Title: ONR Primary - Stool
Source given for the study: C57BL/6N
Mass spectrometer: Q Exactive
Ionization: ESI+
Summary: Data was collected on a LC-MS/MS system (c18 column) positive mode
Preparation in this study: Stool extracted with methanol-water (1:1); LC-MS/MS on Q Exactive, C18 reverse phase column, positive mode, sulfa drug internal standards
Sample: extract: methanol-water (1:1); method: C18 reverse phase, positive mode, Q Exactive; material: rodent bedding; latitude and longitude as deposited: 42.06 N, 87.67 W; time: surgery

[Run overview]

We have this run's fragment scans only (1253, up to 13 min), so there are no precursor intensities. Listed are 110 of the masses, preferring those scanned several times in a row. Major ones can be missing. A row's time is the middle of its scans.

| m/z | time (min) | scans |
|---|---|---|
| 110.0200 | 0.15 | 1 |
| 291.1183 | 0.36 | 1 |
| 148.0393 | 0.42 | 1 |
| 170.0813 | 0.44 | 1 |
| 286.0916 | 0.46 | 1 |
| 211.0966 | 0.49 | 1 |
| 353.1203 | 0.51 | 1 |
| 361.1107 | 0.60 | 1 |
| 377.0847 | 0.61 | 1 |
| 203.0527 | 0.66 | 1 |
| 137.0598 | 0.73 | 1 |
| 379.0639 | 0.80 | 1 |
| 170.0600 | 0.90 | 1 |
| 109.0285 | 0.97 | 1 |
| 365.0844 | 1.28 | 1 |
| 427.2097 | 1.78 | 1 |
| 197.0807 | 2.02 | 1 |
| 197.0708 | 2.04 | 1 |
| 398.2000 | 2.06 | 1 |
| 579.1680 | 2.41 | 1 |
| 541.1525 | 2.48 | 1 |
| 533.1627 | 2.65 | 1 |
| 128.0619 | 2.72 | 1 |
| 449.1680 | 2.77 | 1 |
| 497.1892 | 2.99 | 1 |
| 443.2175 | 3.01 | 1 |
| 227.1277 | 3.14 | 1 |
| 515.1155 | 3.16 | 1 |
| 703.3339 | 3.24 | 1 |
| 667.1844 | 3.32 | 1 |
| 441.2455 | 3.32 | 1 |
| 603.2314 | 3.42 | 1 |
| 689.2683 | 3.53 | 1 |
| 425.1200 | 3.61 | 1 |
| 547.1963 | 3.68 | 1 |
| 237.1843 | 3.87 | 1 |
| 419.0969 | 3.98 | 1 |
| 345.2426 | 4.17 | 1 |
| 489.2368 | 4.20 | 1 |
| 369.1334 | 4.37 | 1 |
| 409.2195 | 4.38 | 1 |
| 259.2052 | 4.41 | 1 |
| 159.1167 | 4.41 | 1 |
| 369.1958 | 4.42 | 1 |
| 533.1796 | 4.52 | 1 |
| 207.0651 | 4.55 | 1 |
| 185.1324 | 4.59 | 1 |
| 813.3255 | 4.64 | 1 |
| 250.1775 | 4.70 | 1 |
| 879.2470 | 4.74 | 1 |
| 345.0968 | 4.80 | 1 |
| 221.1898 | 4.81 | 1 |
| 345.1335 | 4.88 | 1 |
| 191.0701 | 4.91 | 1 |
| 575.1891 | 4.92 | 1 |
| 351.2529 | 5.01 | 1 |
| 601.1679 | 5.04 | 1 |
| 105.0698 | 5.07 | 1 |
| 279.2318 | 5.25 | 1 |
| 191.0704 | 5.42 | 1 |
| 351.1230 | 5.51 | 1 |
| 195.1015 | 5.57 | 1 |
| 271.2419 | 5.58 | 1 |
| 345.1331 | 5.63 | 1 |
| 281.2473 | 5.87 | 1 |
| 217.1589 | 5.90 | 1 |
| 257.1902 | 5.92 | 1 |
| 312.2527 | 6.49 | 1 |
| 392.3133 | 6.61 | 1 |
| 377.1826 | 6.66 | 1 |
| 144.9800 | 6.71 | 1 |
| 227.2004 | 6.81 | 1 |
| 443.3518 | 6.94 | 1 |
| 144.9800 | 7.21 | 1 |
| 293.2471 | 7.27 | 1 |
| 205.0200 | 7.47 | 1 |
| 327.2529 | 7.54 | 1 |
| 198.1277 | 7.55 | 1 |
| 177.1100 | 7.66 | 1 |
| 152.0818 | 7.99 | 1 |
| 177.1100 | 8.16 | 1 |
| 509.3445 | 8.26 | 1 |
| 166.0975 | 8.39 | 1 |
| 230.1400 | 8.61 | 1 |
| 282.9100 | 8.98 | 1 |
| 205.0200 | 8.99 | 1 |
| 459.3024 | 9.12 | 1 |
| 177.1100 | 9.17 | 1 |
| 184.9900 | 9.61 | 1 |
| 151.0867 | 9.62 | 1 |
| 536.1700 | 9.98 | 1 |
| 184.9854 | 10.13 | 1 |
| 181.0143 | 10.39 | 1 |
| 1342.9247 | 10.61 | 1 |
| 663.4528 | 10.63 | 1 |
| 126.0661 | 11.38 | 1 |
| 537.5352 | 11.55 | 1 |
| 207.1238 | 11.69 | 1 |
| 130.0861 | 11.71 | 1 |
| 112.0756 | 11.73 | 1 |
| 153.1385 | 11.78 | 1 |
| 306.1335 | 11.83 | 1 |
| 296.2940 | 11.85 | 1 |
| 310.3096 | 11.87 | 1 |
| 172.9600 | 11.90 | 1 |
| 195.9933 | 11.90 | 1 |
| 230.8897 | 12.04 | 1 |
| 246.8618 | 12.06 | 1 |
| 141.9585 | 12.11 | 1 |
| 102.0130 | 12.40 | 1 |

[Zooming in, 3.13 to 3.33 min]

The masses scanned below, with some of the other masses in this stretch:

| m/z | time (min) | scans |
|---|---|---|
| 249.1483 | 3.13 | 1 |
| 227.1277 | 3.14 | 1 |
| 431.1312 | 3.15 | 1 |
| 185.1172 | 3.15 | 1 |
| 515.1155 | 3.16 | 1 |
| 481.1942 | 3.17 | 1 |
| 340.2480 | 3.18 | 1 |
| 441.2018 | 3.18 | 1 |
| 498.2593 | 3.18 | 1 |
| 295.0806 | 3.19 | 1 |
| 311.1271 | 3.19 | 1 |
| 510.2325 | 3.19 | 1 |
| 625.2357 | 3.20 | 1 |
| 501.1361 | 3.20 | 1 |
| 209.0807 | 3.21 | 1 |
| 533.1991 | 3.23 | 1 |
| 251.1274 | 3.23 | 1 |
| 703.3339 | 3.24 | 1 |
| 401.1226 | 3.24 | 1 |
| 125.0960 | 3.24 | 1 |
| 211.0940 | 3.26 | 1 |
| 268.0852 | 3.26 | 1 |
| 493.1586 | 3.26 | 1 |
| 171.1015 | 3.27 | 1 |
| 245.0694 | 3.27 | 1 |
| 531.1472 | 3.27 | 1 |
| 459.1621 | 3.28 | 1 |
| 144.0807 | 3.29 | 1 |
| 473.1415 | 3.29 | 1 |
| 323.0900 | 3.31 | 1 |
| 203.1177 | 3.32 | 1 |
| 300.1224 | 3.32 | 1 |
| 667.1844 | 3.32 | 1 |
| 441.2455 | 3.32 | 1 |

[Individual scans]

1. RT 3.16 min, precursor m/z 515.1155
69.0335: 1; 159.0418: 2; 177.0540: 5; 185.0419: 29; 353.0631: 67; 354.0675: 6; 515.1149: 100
Ion C23H24NaO12+, likely [M+Na]+ of C23H24O12; structure open. (p = 0.95).
Fragment ions: m/z 177.0540 C10H9O3+ | m/z 185.0419 C6H10NaO5+ | m/z 353.0631 C17H14NaO7+ | m/z 515.1149 precursor

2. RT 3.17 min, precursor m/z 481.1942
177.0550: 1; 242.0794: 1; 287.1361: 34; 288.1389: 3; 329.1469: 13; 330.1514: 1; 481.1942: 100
Formula candidates: C24H30N2NaO7+ 0.49. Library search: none.

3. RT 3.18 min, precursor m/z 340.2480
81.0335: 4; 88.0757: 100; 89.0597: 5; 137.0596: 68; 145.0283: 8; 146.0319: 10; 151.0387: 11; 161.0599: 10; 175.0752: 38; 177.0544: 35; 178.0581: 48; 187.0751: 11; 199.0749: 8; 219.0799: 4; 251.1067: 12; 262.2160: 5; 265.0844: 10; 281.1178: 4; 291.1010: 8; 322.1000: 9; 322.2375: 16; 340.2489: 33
Composition C19H34NO4+; not identified further. (p = 0.98).
Fragment ions: m/z 81.0335 C5H5O+ | m/z 88.0757 C4H10NO+ | m/z 137.0596 C8H9O2+ | m/z 145.0283 C9H5O2+ | m/z 151.0387 C8H7O3+ | m/z 161.0599 C10H9O2+ | m/z 175.0752 C11H11O2+ | m/z 177.0544 C10H9O3+ | m/z 187.0751 C12H11O2+ | m/z 262.2160 C17H28NO+ loss of C2H6O3 | m/z 322.2375 C19H32NO3+ loss of H2O | m/z 340.2489 precursor

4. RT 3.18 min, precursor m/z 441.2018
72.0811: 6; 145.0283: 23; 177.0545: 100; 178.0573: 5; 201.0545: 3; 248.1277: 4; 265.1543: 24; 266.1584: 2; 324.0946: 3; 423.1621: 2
[M+H]+ of C24H28N2O6. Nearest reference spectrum Diferuloyl putrescine, c1(O)ccc(C=CC(=O)NCCCCNC(=O)C=Cc2ccc(O)c(OC)c2)cc1OC; the fit is partial, so an isomer is as likely.
Fragment ions: m/z 145.0283 C9H5O2+ | m/z 177.0545 C10H9O3+ | m/z 248.1277 C14H18NO3+ | m/z 265.1543 C14H21N2O3+

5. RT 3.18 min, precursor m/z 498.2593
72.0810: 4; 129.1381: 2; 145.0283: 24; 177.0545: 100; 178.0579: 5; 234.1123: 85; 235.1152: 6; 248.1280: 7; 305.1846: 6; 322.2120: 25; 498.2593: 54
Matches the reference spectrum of Di-feruloyl-spermidine. Formula C27H35N3O6, ion [M+H]+, structure COc1cc(C=CC(=O)NCCCCNCCCNC(=O)C=Cc2ccc(O)c(OC)c2)ccc1O.
Fragment ions: m/z 145.0283 C9H5O2+ | m/z 177.0545 C10H9O3+ feruloyl acylium | m/z 234.1123 C13H16NO3+ | m/z 322.2120 C17H28N3O3+ | m/z 498.2593 precursor

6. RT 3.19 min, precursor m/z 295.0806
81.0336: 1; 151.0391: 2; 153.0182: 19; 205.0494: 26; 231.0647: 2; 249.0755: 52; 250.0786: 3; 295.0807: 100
Composition C14H15O7+; not identified further. (p = 1.00).
Fragment ions: m/z 153.0182 C7H5O4+ | m/z 205.0494 C11H9O4+ loss of C3H6O3 | m/z 231.0647 C13H11O4+ loss of CH2O2 + H2O | m/z 249.0755 C13H13O5+ loss of CH2O2 | m/z 295.0807 precursor

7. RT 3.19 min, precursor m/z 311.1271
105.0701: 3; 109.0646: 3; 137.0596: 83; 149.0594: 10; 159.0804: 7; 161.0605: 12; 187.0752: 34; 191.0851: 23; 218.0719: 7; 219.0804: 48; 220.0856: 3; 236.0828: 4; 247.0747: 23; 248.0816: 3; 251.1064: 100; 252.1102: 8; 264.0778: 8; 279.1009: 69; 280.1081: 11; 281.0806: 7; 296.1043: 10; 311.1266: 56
Composition C19H19O4+; not identified further. (p = 1.00).
Fragment ions: m/z 137.0596 C8H9O2+ | m/z 149.0594 C9H9O2+ | m/z 159.0804 C11H11O+ | m/z 161.0605 C10H9O2+ | m/z 187.0752 C12H11O2+ | m/z 191.0851 C15H11+ | m/z 219.0804 C16H11O+ loss of C3H8O3 | m/z 247.0747 C17H11O2+ | m/z 251.1064 C17H15O2+ loss of C2H4O2 | m/z 279.1009 C18H15O3+ loss of CH4O | m/z 281.0806 C17H13O4+ loss of C2H6 | m/z 296.1043 C18H16O4+• | m/z 311.1266 precursor

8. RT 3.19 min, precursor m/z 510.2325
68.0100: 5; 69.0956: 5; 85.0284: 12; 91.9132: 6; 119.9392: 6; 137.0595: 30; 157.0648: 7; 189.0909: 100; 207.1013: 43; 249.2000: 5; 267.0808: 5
Ion C25H36NO10+, likely [M+NH4]+ of C25H32O10; structure open. (p = 0.95).
Fragment ions: m/z 85.0284 C4H5O2+ | m/z 137.0595 C8H9O2+ | m/z 157.0648 C11H9O+ | m/z 189.0909 C12H13O2+ | m/z 207.1013 C12H15O3+ | m/z 267.0808 C20H11O+
Ranked candidates for C25H32O10 [M+NH4]+: COc1cc(C2c3cc(O)ccc3CC(CO)C2COC2OC(CO)C(O)C(O)C2O)ccc1O (0.06) | Schizandriside, COc1cc(C2c3cc(O)c(OC)cc3CC(CO)C2COC2OCC(O)C(O)C2O)ccc1O (0.04) | something else (0.90)

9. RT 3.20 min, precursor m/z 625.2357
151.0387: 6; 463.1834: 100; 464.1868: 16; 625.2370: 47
Tentative composition C30H38N2NaO11+. Another ion of the same compound would help confirm this. (p = 0.70).
Fragment ions: m/z 151.0387 C8H7O3+ | m/z 463.1834 C24H28N2NaO6+ | m/z 625.2370 precursor

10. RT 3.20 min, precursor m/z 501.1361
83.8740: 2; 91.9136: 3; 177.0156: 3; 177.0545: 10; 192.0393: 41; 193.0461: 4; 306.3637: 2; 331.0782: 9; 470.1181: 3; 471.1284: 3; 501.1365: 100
Ion C23H26NaO11+, likely [M+Na]+ of C23H26O11; structure open. (p = 0.93).
Fragment ions: m/z 177.0156 C7H6NaO4+ | m/z 177.0545 C10H9O3+ | m/z 192.0393 C8H9NaO4+• | m/z 331.0782 C15H16NaO7+ | m/z 501.1365 precursor

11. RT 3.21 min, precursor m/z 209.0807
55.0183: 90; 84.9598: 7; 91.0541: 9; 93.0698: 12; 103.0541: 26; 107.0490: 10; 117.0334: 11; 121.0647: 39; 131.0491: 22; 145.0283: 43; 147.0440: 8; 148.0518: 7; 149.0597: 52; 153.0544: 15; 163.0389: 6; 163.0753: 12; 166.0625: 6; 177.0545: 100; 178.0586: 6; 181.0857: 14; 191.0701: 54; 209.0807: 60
Level 2: Sinapaldehyde | C11H12O4 | [M+H]+ | COc1cc(C=CC=O)cc(OC)c1O.
Fragment ions: m/z 55.0183 C3H3O+ | m/z 91.0541 C7H7+ benzyl/tropylium | m/z 93.0698 C7H9+ | m/z 103.0541 C8H7+ | m/z 107.0490 C7H7O+ | m/z 117.0334 C8H5O+ loss of C3H8O3 | m/z 121.0647 C8H9O+ loss of C3H4O3 | m/z 131.0491 C9H7O+ loss of C2H6O3 | m/z 145.0283 C9H5O2+ | m/z 147.0440 C9H7O2+ coumaroyl acylium | m/z 149.0597 C9H9O2+ loss of C2H4O2 | m/z 153.0544 C8H9O3+ loss of C3H4O | m/z 177.0545 C10H9O3+ feruloyl acylium | m/z 191.0701 C11H11O3+ loss of H2O | m/z 209.0807 precursor

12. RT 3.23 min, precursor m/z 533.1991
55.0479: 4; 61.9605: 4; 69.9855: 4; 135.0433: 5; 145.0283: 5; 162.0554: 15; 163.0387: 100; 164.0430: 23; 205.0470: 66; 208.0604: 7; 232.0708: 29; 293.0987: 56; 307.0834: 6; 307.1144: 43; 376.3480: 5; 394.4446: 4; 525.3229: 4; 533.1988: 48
No confident formula. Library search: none.

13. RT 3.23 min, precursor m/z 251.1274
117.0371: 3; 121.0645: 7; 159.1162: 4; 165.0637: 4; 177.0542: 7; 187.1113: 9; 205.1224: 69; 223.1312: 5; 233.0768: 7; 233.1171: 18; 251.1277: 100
Ion C14H19O4+, likely [M+H]+ of C14H18O4; structure open. (p = 0.80).
Fragment ions: m/z 121.0645 C8H9O+ | m/z 159.1162 C12H15+ loss of C2H4O4 | m/z 177.0542 C10H9O3+ loss of C4H10O | m/z 187.1113 C13H15O+ loss of CH2O2 + H2O | m/z 205.1224 C13H17O2+ loss of CH2O2 | m/z 233.1171 C14H17O3+ loss of H2O | m/z 251.1277 precursor
Ranked candidates for C14H18O4 [M+H]+: Trolox, Cc1c(C)c2c(c(C)c1O)CCC(C)(C(=O)O)O2 (0.20) | something else (0.80)

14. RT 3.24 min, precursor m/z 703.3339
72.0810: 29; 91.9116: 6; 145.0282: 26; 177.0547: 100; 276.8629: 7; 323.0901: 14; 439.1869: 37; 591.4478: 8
Ion C38H47N4O9+, likely [M+H]+ of C38H46N4O9; structure open. (p = 0.93).
Fragment ions: m/z 72.0810 C4H10N+ | m/z 145.0282 C9H5O2+ | m/z 177.0547 C10H9O3+ | m/z 323.0901 C17H13N3O4+• | m/z 439.1869 C24H27N2O6+

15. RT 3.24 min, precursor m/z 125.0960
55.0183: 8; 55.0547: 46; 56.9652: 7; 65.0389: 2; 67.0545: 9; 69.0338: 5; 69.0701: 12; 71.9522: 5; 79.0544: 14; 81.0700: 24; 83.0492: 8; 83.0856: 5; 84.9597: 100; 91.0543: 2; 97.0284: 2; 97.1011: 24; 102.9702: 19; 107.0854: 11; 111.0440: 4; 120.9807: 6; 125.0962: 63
Composition C8H13O+; not identified further. (p = 1.00).
Fragment ions: m/z 55.0183 C3H3O+ loss of C5H10 | m/z 55.0547 C4H7+ loss of C4H6O | m/z 67.0545 C5H7+ loss of C3H6O | m/z 69.0338 C4H5O+ loss of C4H8 | m/z 69.0701 C5H9+ loss of C3H4O | m/z 79.0544 C6H7+ loss of C2H6O | m/z 81.0700 C6H9+ loss of C2H4O | m/z 83.0492 C5H7O+ loss of C3H6 | m/z 83.0856 C6H11+ loss of C2H2O | m/z 97.1011 C7H13+ loss of CO | m/z 107.0854 C8H11+ loss of H2O | m/z 125.0962 precursor

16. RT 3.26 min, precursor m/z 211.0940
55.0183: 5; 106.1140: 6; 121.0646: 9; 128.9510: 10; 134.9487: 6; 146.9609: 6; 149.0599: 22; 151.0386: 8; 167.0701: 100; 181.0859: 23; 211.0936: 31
Tentative composition C9H16NaO4+. This scan alone may not settle the call.

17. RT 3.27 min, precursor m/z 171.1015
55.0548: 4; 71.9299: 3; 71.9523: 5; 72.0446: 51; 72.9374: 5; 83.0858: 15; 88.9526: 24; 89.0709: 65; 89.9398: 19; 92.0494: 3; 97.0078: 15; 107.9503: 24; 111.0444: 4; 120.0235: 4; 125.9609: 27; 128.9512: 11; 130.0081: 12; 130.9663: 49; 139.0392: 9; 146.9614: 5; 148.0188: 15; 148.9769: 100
Composition C9H15O3+; not identified further. Much of the strong signal is not assigned to this ion.

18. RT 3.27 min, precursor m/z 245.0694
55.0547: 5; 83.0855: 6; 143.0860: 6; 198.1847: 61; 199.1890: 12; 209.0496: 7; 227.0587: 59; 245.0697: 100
Neutral losses: H2O to 227.0587, 2 H2O to 209.0496. Low-mass fragments fit 83.0855 C6H11+, 55.0547 C4H7+. No confident formula. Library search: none.

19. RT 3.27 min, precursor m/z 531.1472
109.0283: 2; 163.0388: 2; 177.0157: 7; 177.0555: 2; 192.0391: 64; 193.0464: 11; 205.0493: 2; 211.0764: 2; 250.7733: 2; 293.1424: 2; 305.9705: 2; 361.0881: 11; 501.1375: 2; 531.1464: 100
Ion C24H28NaO12+, likely [M+Na]+ of C24H28O12; structure open. (p = 0.98).
Fragment ions: m/z 177.0157 C7H6NaO4+ | m/z 192.0391 C8H9NaO4+• | m/z 193.0464 C8H10NaO4+ | m/z 361.0881 C16H18NaO8+ | m/z 531.1464 precursor
Ranked candidates for C24H28O12 [M+Na]+: COc1cc(C=CC(=O)OCC2OC(Oc3c(OC)cc(O)cc3OC)C(O)C(O)C2O)ccc1O (in silico) (0.16) | something else (0.84)

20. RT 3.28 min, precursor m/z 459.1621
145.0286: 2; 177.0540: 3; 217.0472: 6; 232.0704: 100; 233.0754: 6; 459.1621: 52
Ion C22H28NaO9+, likely [M+Na]+ of C22H28O9; structure open. (p = 0.96).
Fragment ions: m/z 217.0472 C10H10NaO4+ | m/z 232.0704 C11H13NaO4+• | m/z 459.1621 precursor
Ranked candidates for C22H28O9 [M+Na]+: COc1cc(C(O)C(CO)Oc2c(OC)cc(C=CCO)cc2OC)cc(OC)c1O (0.49) | something else (0.51)

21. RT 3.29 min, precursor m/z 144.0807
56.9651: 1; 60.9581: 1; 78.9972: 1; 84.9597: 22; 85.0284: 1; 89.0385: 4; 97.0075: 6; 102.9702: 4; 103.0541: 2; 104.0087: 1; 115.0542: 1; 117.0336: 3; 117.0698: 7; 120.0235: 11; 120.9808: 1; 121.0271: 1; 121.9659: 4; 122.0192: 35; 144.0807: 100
Composition C10H10N+; not identified further. Another ion of the same compound would help confirm this.

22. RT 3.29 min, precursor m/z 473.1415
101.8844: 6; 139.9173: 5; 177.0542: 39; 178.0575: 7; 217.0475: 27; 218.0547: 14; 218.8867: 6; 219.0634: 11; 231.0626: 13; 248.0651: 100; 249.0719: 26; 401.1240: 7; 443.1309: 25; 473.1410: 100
Composition C22H26NaO10+; not identified further. (p = 0.99). Likely class: Organooxygen compounds.
Fragment ions: m/z 177.0542 C10H9O3+ | m/z 217.0475 C10H10NaO4+ | m/z 218.0547 C10H11NaO4+• | m/z 219.0634 C10H12NaO4+ | m/z 231.0626 C11H12NaO4+ | m/z 248.0651 C11H13NaO5+• | m/z 401.1240 C21H21O8+ | m/z 443.1309 C21H24NaO9+ loss of CH2O | m/z 473.1410 precursor

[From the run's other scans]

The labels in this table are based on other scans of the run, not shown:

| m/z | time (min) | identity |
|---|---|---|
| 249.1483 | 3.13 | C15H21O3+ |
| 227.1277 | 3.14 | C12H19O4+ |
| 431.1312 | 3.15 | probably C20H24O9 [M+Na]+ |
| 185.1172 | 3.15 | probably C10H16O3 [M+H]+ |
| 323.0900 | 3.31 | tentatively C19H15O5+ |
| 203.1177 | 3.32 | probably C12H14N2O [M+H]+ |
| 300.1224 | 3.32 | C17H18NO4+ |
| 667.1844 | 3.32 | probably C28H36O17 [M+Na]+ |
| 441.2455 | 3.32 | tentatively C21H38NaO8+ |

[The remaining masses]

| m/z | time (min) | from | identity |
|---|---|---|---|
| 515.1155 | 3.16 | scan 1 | probably C23H24O12 [M+Na]+ |
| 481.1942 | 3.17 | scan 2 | unlabelled |
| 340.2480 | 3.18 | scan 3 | C19H34NO4+ |
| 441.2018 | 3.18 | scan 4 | tentatively Diferuloyl putrescine or an isomer, C24H28N2O6 [M+H]+ |
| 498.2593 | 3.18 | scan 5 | putatively Di-feruloyl-spermidine, C27H35N3O6 [M+H]+ |
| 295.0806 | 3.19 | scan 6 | C14H15O7+ |
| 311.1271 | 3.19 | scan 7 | C19H19O4+ |
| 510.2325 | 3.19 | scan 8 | probably C25H32O10 [M+NH4]+ |
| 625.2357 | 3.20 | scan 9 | tentatively C30H38N2NaO11+ |
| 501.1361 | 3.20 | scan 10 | probably C23H26O11 [M+Na]+ |
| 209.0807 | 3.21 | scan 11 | putatively Sinapaldehyde, C11H12O4 [M+H]+ |
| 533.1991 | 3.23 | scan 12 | unlabelled |
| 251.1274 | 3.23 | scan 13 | probably C14H18O4 [M+H]+ |
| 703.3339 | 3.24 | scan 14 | probably C38H46N4O9 [M+H]+ |
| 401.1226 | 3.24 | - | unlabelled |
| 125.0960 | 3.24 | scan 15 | C8H13O+ |
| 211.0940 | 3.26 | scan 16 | tentatively C9H16NaO4+ |
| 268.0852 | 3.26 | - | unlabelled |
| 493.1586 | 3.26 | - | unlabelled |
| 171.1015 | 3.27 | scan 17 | probably C9H15O3+ (the spectrum may be mixed) |
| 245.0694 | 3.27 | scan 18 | unlabelled |
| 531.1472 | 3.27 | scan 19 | probably C24H28O12 [M+Na]+ |
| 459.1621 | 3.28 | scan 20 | probably C22H28O9 [M+Na]+ |
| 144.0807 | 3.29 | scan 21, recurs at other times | probably C10H10N+ (perhaps background, or a peak's tail) |
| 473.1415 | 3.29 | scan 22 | C22H26NaO10+ |